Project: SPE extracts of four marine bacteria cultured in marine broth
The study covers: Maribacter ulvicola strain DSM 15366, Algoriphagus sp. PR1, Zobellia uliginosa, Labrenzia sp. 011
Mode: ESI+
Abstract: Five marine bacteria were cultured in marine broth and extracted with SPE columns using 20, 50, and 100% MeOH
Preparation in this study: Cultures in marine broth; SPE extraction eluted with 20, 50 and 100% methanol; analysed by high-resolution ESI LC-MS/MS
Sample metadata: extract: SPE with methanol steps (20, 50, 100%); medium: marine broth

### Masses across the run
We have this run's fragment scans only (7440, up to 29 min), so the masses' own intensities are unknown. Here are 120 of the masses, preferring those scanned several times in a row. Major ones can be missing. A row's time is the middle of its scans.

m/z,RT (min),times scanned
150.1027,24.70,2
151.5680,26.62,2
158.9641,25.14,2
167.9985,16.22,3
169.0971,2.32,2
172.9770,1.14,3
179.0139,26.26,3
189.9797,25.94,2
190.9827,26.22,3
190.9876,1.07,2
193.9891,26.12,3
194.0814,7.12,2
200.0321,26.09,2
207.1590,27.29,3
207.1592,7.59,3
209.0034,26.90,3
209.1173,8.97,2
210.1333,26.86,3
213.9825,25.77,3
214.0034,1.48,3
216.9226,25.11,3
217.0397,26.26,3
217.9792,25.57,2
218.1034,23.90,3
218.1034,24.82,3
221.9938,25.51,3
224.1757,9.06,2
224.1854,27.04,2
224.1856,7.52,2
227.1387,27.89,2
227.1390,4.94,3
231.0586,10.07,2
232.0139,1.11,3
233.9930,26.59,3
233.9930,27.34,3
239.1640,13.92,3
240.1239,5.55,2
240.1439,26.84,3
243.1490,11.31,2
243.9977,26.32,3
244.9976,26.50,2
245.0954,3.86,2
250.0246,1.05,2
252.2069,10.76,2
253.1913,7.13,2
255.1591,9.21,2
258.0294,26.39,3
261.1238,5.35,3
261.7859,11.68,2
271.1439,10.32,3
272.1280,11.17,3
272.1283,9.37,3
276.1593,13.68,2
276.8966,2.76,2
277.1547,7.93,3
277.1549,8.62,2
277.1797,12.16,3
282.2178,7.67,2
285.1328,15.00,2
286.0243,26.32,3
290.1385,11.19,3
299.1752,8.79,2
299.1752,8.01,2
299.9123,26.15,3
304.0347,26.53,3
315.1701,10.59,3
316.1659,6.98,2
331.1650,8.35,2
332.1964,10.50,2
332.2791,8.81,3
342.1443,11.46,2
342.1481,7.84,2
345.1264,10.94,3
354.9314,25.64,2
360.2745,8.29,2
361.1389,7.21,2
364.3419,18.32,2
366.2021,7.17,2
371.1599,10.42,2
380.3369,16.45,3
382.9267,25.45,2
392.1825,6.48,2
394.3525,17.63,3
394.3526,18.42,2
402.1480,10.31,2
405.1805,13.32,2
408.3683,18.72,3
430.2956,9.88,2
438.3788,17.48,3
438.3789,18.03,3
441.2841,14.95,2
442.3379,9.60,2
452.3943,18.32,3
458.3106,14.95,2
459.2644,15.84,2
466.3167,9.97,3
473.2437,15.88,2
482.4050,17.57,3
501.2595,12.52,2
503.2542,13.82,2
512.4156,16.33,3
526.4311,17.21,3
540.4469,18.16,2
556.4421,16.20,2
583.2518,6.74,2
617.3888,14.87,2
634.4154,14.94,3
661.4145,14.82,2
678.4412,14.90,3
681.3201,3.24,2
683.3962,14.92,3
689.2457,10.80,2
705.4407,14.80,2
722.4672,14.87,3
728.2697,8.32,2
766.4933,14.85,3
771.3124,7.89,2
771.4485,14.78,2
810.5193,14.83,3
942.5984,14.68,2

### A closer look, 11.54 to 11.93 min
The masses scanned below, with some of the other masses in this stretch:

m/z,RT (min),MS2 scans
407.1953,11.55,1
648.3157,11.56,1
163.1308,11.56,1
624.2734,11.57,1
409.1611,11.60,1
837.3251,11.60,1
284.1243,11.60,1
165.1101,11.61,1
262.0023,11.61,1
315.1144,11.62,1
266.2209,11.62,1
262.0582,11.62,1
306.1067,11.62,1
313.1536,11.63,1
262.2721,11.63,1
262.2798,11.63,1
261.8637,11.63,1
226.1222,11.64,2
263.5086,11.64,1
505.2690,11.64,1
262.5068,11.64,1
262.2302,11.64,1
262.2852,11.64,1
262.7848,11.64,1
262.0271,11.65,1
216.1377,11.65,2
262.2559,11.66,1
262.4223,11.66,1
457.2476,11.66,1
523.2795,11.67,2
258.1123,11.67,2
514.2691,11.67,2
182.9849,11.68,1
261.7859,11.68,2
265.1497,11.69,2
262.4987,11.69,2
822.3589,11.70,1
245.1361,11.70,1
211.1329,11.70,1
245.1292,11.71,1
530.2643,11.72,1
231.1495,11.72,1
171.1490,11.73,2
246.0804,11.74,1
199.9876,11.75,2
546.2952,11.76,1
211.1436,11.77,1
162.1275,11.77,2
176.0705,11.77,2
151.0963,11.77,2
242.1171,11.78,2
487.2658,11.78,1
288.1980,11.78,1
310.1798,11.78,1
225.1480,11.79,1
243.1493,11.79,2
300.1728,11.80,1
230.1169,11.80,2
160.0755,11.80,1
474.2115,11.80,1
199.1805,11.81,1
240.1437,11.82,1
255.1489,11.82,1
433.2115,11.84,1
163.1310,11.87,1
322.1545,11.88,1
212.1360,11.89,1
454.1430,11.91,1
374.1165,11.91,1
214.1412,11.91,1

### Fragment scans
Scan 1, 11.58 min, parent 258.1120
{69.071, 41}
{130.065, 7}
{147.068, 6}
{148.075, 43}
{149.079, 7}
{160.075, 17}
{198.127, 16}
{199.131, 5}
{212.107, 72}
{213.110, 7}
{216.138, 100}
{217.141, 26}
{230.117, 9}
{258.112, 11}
Best ion formula, uncertain: C15H16NO3+. The call may need more than this one scan. Confidence 0.73.
Fragment ions: 258.112: C15H16NO3+ (precursor) | 230.117: C14H16NO2+ (CO lost) | 212.107: C14H14NO+ (CH2O2 lost) | 160.075: C10H10NO+ (C5H6O2 lost) | 148.075: C9H10NO+ | 130.065: C9H8N+ | 69.071: C5H9+

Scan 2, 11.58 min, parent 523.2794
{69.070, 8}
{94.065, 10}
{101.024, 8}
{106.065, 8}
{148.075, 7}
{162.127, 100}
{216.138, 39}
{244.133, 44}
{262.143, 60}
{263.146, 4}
Best ion formula, uncertain: C30H39N2O6+. Confidence 0.80. Class: Benzene and substituted derivatives.
Fragment ions: 262.143: C15H20NO3+ | 244.133: C15H18NO2+ | 216.138: C14H18NO+ | 162.127: C11H16N+ | 148.075: C9H10NO+ | 106.065: C7H8N+ | 101.024: C4H5O3+ | 94.065: C6H8N+ | 69.070: C5H9+

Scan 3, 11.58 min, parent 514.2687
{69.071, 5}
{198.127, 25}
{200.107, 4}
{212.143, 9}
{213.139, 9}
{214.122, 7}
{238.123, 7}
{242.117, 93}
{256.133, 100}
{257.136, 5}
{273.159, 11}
Best ion formula, uncertain: C31H36N3O4+. Confidence 0.90.
Fragment ions: 273.159: C16H21N2O2+ | 256.133: C16H18NO2+ | 242.117: C15H16NO2+ | 238.123: C16H16NO+ | 214.122: C14H16NO+ | 213.139: C14H17N2+ | 212.143: C15H18N+ | 200.107: C13H14NO+ | 198.127: C14H16N+ | 69.071: C5H9+

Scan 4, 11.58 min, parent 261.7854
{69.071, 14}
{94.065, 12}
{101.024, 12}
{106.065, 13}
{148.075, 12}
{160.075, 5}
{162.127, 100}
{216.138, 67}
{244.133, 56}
No formula scored well. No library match.

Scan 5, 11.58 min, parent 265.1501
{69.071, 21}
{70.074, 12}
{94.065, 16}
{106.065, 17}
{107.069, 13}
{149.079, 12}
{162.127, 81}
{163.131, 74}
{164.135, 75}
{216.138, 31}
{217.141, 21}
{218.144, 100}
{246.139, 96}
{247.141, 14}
By mass alone: 106.065 C7H8N+, 94.065 C6H8N+. No formula scored well. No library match.

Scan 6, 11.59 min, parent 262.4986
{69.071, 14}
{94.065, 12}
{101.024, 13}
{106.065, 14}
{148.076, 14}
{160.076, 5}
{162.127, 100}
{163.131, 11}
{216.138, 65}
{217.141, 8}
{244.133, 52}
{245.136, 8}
No formula scored well. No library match.

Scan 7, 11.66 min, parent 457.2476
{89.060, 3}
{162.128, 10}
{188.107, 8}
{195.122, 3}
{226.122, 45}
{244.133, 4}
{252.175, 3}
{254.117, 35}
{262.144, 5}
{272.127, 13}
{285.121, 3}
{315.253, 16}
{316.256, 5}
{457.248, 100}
By mass alone: 162.128 C11H16N+, 89.060 C4H9O2+. Candidate ion formulas, none certain: C21H37N4O5S+ 0.16. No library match.

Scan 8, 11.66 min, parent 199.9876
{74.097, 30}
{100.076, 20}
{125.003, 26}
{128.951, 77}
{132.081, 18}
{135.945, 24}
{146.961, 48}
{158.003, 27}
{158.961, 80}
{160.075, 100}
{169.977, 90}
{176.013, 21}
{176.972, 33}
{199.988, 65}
Probably not a sample metabolite as such: iron adduct ion, FeC5H8N2O3+. Confidence 0.93.

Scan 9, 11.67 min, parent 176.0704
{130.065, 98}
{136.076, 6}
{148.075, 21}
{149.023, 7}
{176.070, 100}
[M+H]+ of C10H9NO2; best candidate, uncertain: Indole-3-acetic acid, O=C(O)Cc1c[nH]c2ccccc12. Confidence 0.65. Class: Indoles and derivatives.
Possible structures for C10H9NO2 [M+H]+ (probability): Indole-3-acetic acid, O=C(O)Cc1c[nH]c2ccccc12, p=0.65 | not listed, p=0.35
Fragment ions: 176.070: C10H10NO2+ (precursor) | 148.075: C9H10NO+ (CO lost) | 130.065: C9H8N+ (CH2O2 lost)

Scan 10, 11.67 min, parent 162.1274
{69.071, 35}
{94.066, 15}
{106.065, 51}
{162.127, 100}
The ion is C11H16N+. Confidence 1.00.
Fragment ions: 162.127: C11H16N+ (precursor) | 106.065: C7H8N+ (C4H8 lost) | 94.066: C6H8N+ (C5H8 lost) | 69.071: C5H9+ (C6H7N lost)

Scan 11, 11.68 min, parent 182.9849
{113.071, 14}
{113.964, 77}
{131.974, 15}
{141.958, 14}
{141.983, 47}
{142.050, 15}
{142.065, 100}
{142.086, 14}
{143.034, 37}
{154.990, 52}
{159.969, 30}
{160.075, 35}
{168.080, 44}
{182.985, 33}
Losses from the precursor: CO to 154.990. No formula scored well. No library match.

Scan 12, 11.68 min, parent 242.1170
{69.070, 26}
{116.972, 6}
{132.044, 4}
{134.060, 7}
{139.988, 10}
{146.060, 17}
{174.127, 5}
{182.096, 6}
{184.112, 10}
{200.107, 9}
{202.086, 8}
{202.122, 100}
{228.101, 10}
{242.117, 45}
Best ion formula, uncertain: C15H16NO2+. Confidence 0.85.
Fragment ions: 242.117: C15H16NO2+ (precursor) | 228.101: C14H14NO2+ (CH2 lost) | 202.086: C12H12NO2+ (C3H4 lost) | 200.107: C13H14NO+ (C2H2O lost) | 184.112: C13H14N+ (C2H2O2 lost) | 182.096: C13H12N+ (C2H4O2 lost) | 146.060: C9H8NO+ (C6H8O lost) | 134.060: C8H8NO+ | 132.044: C8H6NO+ | 69.070: C5H9+

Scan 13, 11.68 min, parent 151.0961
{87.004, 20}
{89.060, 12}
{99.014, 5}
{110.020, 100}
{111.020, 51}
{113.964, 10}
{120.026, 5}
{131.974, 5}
Best ion formula, uncertain: C6H15O4+. Much of the strong signal is not assigned to this ion.

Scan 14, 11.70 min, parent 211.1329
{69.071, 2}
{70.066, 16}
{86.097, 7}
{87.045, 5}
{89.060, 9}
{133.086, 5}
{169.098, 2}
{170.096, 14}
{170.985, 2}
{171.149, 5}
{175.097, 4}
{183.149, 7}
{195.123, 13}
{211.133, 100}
Losses from the precursor: C6H6 to 133.086. By mass alone: 89.060 C4H9O2+, 87.045 C4H7O2+, 86.097 C5H12N+, 69.071 C5H9+. No formula scored well. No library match.

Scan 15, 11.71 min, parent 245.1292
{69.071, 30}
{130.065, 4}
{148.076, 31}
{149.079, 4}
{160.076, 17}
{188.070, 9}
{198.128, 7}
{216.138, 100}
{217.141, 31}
Best ion formula, uncertain: C14H17N2O2+. May be an in-source fragment.

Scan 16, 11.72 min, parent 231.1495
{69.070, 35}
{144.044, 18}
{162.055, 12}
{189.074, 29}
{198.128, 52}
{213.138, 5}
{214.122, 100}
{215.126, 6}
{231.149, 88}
Ion C14H19N2O+, likely [M+H]+ of C14H18N2O; structure open. Confidence 0.72.
Possible structures for C14H18N2O [M+H]+ (probability): 5-amino-1-(1H-indol-5-yl)-4-methylpentan-1-one, CC(CN)CCC(=O)c1ccc2[nH]ccc2c1, p=0.17 | Cn1cc(CCN)c2c3c(ccc21)OCCC3, p=0.08 | 4-amino-1-(1H-indol-3-yl)-2,2-dimethylbutan-1-one, CC(C)(CCN)C(=O)c1c[nH]c2ccccc12, p=0.03 | not listed, p=0.72
Fragment ions: 231.149: C14H19N2O+ (precursor) | 214.122: C14H16NO+ (NH3 lost) | 213.138: C14H17N2+ (H2O lost) | 144.044: C9H6NO+ (C5H13N lost) | 69.070: C5H9+

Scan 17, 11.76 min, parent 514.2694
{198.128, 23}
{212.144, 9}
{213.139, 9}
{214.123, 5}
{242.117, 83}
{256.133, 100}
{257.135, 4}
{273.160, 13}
Best ion formula, uncertain: C31H36N3O4+. Confidence 0.90.
Fragment ions: 273.160: C16H21N2O2+ | 256.133: C16H18NO2+ | 242.117: C15H16NO2+ | 214.123: C14H16NO+ | 213.139: C14H17N2+ | 212.144: C15H18N+ | 198.128: C14H16N+

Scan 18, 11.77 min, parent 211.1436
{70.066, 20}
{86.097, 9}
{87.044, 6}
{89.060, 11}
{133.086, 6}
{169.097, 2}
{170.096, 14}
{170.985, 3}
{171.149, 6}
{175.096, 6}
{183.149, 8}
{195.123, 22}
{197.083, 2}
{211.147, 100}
Losses from the precursor: CO to 183.149, C3H6 to 169.097. By mass alone: 89.060 C4H9O2+, 87.044 C4H7O2+, 86.097 C5H12N+, 70.066 C4H8N+. No formula scored well. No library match.

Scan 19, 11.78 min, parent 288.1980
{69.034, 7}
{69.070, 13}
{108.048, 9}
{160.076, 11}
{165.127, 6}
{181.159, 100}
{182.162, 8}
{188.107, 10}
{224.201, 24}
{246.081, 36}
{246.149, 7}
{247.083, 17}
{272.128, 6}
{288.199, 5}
By mass alone: 69.070 C5H9+, 69.034 C4H5O+. No formula scored well. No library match.

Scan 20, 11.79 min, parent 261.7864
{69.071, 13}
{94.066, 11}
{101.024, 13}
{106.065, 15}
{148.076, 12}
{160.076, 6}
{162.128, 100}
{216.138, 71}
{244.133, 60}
No formula scored well. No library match.

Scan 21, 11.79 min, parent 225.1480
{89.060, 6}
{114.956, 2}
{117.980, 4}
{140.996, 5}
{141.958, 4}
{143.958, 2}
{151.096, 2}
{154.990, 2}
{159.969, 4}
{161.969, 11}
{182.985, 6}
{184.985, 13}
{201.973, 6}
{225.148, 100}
By mass alone: 89.060 C4H9O2+. No formula scored well. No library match.

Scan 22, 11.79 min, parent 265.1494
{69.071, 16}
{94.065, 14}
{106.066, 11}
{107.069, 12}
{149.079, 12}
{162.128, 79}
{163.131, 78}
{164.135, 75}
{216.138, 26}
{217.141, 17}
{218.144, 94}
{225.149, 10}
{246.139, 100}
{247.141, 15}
By mass alone: 162.128 C11H16N+, 106.066 C7H8N+, 94.065 C6H8N+, 69.071 C5H9+. No formula scored well. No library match.

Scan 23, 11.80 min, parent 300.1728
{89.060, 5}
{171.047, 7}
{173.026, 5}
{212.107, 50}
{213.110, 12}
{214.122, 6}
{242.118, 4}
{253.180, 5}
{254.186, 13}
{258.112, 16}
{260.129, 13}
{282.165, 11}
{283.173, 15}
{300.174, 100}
By mass alone: 89.060 C4H9O2+. No formula scored well. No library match.

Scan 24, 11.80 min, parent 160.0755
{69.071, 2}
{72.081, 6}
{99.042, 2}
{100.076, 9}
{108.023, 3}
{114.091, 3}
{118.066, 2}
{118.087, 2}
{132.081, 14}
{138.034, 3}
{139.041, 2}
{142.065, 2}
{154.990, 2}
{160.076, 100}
The ion is C10H10NO+.

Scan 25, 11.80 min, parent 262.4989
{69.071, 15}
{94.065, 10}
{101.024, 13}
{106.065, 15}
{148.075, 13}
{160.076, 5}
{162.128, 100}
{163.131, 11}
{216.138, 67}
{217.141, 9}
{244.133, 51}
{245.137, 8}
No formula scored well. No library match.

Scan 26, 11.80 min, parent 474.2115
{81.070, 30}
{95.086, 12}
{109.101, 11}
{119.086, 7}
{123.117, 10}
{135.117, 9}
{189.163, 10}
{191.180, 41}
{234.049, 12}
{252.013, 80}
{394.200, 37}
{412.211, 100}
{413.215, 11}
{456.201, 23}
Ion C25H32NO8+, likely [M+H]+ of C25H31NO8; structure open. Confidence 0.84. Class: Naphthopyrans.
Fragment ions: 456.201: C25H30NO7+ (H2O lost) | 412.211: C24H30NO5+ (CH2O3 lost) | 394.200: C24H28NO4+ (CH4O4 lost) | 252.013: C10H6NO7+ | 191.180: C14H23+ | 189.163: C14H21+ | 135.117: C10H15+ | 123.117: C9H15+ | 119.086: C9H11+ | 109.101: C8H13+ | 95.086: C7H11+ | 81.070: C6H9+

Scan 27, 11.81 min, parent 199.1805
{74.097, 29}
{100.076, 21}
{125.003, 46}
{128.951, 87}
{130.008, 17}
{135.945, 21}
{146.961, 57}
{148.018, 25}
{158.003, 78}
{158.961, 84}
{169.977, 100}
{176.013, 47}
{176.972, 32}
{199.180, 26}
Best ion formula, uncertain: C11H23N2O+. The call may need more than this one scan. Much of the strong signal is not assigned to this ion.

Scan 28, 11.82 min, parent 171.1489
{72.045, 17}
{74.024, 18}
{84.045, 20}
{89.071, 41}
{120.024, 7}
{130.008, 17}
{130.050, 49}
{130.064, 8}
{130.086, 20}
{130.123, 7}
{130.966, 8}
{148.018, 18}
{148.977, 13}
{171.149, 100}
Best ion formula, uncertain: C9H19N2O+. May be an in-source fragment.

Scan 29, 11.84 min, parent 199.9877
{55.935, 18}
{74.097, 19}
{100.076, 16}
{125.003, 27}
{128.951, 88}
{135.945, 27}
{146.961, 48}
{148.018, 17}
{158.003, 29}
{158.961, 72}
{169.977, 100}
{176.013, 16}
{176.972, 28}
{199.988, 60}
Probably not a sample metabolite as such: iron adduct ion, FeC5H8N2O3+. Confidence 0.93.

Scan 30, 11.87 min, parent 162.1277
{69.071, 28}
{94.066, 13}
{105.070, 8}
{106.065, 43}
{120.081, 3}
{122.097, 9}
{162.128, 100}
The ion is C11H16N+. Confidence 1.00.
Fragment ions: 162.128: C11H16N+ (precursor) | 122.097: C8H12N+ (C3H4 lost) | 120.081: C8H10N+ (C3H6 lost) | 106.065: C7H8N+ (C4H8 lost) | 105.070: C8H9+ (C3H7N lost) | 94.066: C6H8N+ (C5H8 lost) | 69.071: C5H9+ (C6H7N lost)

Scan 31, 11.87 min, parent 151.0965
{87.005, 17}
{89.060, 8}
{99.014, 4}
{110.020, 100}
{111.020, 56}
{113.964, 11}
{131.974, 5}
Best ion formula, uncertain: C6H15O4+. Much of the strong signal is not assigned to this ion.

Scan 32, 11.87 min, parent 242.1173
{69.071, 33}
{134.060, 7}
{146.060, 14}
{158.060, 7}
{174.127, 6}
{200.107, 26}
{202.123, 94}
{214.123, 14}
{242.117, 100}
Best ion formula, uncertain: C15H16NO2+. Confidence 0.85.
Fragment ions: 242.117: C15H16NO2+ (precursor) | 214.123: C14H16NO+ (CO lost) | 200.107: C13H14NO+ (C2H2O lost) | 158.060: C10H8NO+ (C5H8O lost) | 146.060: C9H8NO+ (C6H8O lost) | 134.060: C8H8NO+ | 69.071: C5H9+

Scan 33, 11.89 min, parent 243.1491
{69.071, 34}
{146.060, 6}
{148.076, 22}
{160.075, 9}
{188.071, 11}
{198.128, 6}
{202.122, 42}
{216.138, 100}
The ion is C15H19N2O+. Confidence 0.94.
Fragment ions: 216.138: C14H18NO+ (HCN lost) | 202.122: C13H16NO+ (C2H3N lost) | 198.128: C14H16N+ (CH3NO lost) | 160.075: C10H10NO+ (C5H9N lost) | 148.076: C9H10NO+ (C6H9N lost) | 146.060: C9H8NO+ (C6H11N lost) | 69.071: C5H9+

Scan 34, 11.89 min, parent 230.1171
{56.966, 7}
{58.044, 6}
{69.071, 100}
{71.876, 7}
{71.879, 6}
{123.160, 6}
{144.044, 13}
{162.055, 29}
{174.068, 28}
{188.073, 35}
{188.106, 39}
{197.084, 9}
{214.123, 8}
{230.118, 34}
Ion C14H16NO2+, likely [M+H]+ of C14H15NO2; structure open. Confidence 0.72.
Fragment ions: 230.118: C14H16NO2+ (precursor) | 188.106: C12H14NO+ (C2H2O lost) | 174.068: C11H10O2+• | 162.055: C9H8NO2+ (C5H8 lost) | 144.044: C9H6NO+ (C5H10O lost) | 69.071: C5H9+

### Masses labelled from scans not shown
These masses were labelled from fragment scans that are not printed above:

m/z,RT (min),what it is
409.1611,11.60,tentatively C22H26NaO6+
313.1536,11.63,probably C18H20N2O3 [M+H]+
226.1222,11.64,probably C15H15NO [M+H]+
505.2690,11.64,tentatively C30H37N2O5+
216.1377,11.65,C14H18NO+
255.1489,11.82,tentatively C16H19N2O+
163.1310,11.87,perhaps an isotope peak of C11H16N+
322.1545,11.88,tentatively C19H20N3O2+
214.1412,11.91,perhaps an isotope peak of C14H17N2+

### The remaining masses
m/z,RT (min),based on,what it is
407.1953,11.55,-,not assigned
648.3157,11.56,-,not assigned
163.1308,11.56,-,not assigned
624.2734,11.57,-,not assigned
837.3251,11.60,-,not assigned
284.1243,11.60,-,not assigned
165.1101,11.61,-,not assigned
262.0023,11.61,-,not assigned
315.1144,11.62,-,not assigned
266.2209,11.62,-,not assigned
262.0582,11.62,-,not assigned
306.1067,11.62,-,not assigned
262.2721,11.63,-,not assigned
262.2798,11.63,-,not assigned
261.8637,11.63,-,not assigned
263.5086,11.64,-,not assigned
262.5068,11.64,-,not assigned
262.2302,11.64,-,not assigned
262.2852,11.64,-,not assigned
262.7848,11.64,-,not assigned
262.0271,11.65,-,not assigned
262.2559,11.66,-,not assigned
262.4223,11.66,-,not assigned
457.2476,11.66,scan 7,not assigned
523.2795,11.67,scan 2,tentatively C30H39N2O6+
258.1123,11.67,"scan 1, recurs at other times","tentatively C15H16NO3+ (perhaps background, or a peak's tail)"
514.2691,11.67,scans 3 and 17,tentatively C31H36N3O4+
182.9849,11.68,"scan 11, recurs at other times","not assigned (perhaps background, or a peak's tail)"
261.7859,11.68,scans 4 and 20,not assigned
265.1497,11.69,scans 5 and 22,not assigned
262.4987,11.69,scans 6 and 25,not assigned
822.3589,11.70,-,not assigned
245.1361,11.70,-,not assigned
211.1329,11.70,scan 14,not assigned
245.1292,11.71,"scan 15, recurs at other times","tentatively C14H17N2O2+ (perhaps background, or a peak's tail)"
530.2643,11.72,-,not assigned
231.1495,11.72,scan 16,probably C14H18N2O [M+H]+
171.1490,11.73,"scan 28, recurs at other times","tentatively C9H19N2O+ (perhaps background, or a peak's tail)"
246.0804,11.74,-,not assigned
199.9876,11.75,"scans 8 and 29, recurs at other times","probably an iron adduct ion (perhaps background, or a peak's tail)"
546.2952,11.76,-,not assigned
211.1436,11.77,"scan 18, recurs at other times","not assigned (perhaps background, or a peak's tail)"
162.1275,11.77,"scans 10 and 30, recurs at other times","C11H16N+ (perhaps background, or a peak's tail)"
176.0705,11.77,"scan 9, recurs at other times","tentatively Indole-3-acetic acid, C10H9NO2 [M+H]+ (perhaps background, or a peak's tail)"
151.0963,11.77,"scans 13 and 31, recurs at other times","tentatively C6H15O4+ (the spectrum may be mixed) (perhaps background, or a peak's tail)"
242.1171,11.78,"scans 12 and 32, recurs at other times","tentatively C15H16NO2+ (perhaps background, or a peak's tail)"
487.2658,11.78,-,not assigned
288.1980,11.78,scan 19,not assigned
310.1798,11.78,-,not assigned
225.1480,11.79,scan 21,not assigned
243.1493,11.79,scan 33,C15H19N2O+
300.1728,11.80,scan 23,not assigned
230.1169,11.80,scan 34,probably C14H15NO2 [M+H]+
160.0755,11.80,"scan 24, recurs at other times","probably C10H10NO+ (perhaps background, or a peak's tail)"
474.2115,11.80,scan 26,probably C25H31NO8 [M+H]+
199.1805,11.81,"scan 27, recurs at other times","tentatively C11H23N2O+ (the spectrum may be mixed) (perhaps background, or a peak's tail)"
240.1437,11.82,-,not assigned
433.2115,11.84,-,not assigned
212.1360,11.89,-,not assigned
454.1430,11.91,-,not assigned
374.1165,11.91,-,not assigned